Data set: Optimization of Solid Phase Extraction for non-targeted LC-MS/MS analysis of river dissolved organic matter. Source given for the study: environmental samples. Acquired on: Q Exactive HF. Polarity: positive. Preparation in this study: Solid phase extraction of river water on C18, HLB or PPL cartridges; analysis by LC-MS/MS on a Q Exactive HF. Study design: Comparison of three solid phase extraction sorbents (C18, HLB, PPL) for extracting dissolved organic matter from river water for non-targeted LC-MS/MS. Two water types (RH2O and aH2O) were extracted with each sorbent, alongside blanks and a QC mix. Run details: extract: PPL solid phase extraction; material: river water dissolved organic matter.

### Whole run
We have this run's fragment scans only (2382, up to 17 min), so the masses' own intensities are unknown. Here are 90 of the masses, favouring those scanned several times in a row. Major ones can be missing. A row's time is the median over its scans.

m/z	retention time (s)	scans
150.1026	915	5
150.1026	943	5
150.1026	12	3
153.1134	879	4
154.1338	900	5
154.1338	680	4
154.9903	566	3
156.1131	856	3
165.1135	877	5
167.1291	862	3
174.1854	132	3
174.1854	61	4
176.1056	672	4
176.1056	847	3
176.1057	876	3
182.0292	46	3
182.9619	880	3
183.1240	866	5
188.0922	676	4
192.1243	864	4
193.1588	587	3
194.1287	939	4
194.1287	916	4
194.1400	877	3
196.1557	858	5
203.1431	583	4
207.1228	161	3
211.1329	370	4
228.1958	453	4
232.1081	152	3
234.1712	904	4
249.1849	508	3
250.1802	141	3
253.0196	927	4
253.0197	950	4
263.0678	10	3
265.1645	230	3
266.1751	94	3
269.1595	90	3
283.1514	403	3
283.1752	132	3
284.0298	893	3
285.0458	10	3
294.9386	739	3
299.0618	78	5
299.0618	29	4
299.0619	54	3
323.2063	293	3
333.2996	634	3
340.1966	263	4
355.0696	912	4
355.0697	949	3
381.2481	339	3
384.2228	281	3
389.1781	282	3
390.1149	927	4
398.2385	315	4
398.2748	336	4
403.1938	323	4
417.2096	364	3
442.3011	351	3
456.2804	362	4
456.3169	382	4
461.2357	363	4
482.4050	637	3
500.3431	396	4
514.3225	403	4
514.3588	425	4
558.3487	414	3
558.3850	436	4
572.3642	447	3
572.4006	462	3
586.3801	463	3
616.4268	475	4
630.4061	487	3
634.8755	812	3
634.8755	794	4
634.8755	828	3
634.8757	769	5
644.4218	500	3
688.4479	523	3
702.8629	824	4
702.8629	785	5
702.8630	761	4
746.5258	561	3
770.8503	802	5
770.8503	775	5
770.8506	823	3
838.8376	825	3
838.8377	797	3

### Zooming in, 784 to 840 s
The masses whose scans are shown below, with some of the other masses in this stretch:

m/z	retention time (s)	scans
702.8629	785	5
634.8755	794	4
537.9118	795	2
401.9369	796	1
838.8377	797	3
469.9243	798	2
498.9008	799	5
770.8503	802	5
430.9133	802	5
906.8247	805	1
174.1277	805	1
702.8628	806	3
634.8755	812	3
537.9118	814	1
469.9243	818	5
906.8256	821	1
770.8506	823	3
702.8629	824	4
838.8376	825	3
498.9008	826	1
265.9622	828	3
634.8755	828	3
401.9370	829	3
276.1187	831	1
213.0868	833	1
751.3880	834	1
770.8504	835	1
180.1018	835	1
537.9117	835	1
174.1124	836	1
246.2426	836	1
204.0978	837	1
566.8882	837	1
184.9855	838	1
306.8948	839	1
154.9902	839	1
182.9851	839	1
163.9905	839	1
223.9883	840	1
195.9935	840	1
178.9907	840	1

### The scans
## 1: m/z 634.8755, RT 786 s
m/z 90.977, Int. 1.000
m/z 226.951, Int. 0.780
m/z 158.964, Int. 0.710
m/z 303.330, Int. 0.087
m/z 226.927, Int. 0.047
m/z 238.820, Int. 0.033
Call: Likely salt cluster ion.

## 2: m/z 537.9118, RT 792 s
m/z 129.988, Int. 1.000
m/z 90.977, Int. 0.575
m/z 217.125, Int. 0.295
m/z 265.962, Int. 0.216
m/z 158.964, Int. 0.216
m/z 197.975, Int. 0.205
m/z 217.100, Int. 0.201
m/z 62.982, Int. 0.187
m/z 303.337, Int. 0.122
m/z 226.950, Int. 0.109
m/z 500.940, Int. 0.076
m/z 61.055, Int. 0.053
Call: Likely inorganic or metal-containing ion.

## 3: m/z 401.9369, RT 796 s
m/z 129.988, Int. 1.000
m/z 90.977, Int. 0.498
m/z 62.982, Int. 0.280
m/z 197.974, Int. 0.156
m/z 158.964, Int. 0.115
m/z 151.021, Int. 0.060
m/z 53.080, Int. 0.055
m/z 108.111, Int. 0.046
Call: Likely inorganic or metal-containing ion.

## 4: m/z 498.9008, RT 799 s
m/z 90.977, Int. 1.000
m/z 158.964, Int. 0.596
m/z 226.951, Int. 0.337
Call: Likely salt cluster ion.

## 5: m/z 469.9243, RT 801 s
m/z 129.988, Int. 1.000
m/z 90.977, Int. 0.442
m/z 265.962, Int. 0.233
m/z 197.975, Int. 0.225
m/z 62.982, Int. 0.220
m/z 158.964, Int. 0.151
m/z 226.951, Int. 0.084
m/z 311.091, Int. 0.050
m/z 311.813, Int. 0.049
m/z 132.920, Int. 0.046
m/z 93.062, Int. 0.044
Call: Likely inorganic or metal-containing ion.

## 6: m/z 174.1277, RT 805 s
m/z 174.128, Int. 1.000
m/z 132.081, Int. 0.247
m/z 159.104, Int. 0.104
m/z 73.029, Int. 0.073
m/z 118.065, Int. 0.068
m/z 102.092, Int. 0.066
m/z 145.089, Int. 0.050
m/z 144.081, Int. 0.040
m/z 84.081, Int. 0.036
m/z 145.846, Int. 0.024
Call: [M+H]+ of C12H15N, probably 2,2,4-Trimethyl-1,2-dihydroquinoline, CC1=CC(C)(C)Nc2ccccc21. Likely class: Quinolines and derivatives.
Possible structures for C12H15N [M+H]+ (probability):
  2,2,4-Trimethyl-1,2-dihydroquinoline, CC1=CC(C)(C)Nc2ccccc21, p=0.76
  none of these, p=0.24
Fragment ions:
  84.081: C5H10N+ (loss of C7H6)
  118.065: C8H8N+ (loss of C4H8)
  132.081: C9H10N+ (loss of C3H6)
  144.081: C10H10N+ (loss of C2H6)
  145.089: C10H11N+•
  159.104: C11H13N+•
  174.128: C12H16N+ precursor

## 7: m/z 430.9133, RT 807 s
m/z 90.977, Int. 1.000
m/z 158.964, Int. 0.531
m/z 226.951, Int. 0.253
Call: Likely salt cluster ion.

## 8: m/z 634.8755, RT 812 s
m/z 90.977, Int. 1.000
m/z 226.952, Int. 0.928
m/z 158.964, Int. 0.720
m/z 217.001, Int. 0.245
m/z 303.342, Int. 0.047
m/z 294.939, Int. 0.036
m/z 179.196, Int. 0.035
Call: Likely salt cluster ion.

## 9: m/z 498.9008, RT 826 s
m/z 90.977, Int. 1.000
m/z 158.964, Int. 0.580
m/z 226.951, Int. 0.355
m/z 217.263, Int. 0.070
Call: Likely salt cluster ion.

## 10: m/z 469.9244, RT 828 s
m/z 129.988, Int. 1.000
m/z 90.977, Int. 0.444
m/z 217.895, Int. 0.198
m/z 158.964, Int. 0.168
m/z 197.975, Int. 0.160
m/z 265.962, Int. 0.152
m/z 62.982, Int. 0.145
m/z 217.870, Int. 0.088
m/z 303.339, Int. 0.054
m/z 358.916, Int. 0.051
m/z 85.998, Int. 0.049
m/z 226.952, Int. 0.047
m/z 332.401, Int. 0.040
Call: Likely inorganic or metal-containing ion.

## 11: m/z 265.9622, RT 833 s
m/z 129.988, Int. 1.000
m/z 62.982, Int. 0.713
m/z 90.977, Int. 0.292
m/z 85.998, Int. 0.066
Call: Likely inorganic or metal-containing ion.

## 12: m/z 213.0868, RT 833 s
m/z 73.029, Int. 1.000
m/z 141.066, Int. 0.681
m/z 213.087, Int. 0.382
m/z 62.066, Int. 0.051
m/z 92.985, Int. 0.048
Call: Likely formula C9H12N2O4 ([M+H]+, ion C9H13N2O4+).
Fragment ions:
  73.029: C3H5O2+
  141.066: C6H9N2O2+ (loss of C3H4O2)
  213.087: C9H13N2O4+ precursor

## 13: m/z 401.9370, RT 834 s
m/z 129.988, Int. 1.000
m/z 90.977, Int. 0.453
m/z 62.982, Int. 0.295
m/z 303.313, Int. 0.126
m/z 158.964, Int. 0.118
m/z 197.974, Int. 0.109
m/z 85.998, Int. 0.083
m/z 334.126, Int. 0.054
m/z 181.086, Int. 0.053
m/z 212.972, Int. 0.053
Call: Likely inorganic or metal-containing ion.

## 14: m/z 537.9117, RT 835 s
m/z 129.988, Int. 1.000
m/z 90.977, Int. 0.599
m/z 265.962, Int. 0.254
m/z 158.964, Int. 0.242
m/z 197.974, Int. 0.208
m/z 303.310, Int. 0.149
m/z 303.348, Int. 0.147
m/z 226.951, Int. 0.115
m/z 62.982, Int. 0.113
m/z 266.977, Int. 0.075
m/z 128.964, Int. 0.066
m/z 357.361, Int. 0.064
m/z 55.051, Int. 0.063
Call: Likely inorganic or metal-containing ion.

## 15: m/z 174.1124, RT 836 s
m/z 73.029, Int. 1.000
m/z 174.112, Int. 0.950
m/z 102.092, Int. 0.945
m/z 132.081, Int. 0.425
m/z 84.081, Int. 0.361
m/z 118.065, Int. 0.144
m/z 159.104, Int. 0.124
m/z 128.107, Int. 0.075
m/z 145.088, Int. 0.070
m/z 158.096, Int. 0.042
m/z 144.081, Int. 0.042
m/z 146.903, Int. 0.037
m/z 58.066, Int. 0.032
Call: Ion formula probably C8H16NO3+.
Fragment ions:
  73.029: C3H5O2+
  84.081: C5H10N+ (loss of C3H6O3)
  102.092: C5H12NO+ (loss of C3H4O2)
  128.107: C7H14NO+ (loss of CH2O2)
  174.112: C8H16NO3+ precursor

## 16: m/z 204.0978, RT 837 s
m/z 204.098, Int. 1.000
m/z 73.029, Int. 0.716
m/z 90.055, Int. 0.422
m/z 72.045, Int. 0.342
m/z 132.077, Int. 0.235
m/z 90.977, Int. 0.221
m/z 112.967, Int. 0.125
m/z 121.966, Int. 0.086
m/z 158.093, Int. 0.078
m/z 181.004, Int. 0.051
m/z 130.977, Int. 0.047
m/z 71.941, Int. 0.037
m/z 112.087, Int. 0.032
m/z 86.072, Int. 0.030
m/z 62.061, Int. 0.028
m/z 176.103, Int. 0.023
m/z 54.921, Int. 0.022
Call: Ion formula probably C7H14N3O4+.
Fragment ions:
  72.045: C3H6NO+
  73.029: C3H5O2+
  86.072: C3H8N3+
  90.055: C3H8NO2+
  112.087: C5H10N3+ (loss of C2H4O4)
  132.077: C4H10N3O2+ (loss of C3H4O2)
  158.093: C6H12N3O2+ (loss of CH2O2)
  204.098: C7H14N3O4+ precursor

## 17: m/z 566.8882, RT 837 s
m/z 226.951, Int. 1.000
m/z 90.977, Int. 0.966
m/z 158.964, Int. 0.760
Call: Likely salt cluster ion.

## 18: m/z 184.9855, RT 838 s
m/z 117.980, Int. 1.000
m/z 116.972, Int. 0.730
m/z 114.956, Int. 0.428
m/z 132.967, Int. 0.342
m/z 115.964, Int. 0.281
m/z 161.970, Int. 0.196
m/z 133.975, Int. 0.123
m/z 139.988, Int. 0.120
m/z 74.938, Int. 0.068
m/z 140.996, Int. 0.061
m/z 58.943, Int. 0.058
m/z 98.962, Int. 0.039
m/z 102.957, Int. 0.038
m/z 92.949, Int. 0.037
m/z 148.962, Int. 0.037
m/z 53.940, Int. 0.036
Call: Likely inorganic or metal-containing ion.

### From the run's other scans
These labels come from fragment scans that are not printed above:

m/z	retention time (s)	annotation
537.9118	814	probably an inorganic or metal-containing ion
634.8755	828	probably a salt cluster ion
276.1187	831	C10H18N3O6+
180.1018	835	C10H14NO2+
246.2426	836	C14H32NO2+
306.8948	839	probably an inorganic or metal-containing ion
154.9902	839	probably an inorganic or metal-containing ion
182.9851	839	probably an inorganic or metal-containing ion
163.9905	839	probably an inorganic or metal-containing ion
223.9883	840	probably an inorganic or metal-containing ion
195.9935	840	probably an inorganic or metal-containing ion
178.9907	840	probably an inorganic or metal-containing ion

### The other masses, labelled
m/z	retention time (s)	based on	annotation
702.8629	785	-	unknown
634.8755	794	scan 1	probably a salt cluster ion
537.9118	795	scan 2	probably an inorganic or metal-containing ion
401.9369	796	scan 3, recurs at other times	probably an inorganic or metal-containing ion (perhaps background, or a peak's tail)
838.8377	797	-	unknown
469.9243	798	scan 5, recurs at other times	probably an inorganic or metal-containing ion (perhaps background, or a peak's tail)
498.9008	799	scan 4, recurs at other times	probably a salt cluster ion (perhaps background, or a peak's tail)
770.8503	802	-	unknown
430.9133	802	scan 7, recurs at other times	probably a salt cluster ion (perhaps background, or a peak's tail)
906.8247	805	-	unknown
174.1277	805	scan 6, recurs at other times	likely 2,2,4-Trimethyl-1,2-dihydroquinoline, C12H15N [M+H]+, usually a lab contaminant (perhaps background, or a peak's tail)
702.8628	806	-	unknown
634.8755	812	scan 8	probably a salt cluster ion
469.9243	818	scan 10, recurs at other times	probably an inorganic or metal-containing ion (perhaps background, or a peak's tail)
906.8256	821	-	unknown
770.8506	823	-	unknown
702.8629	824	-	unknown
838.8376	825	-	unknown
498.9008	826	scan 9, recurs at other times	probably a salt cluster ion (perhaps background, or a peak's tail)
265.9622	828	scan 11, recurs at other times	probably an inorganic or metal-containing ion (perhaps background, or a peak's tail)
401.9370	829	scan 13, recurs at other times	probably an inorganic or metal-containing ion (perhaps background, or a peak's tail)
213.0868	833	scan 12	probably C9H12N2O4 [M+H]+
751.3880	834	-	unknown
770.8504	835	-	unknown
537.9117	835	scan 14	probably an inorganic or metal-containing ion
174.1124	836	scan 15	tentatively C8H16NO3+
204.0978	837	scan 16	tentatively C7H14N3O4+
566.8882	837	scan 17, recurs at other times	probably a salt cluster ion (perhaps background, or a peak's tail)
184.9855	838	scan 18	probably an inorganic or metal-containing ion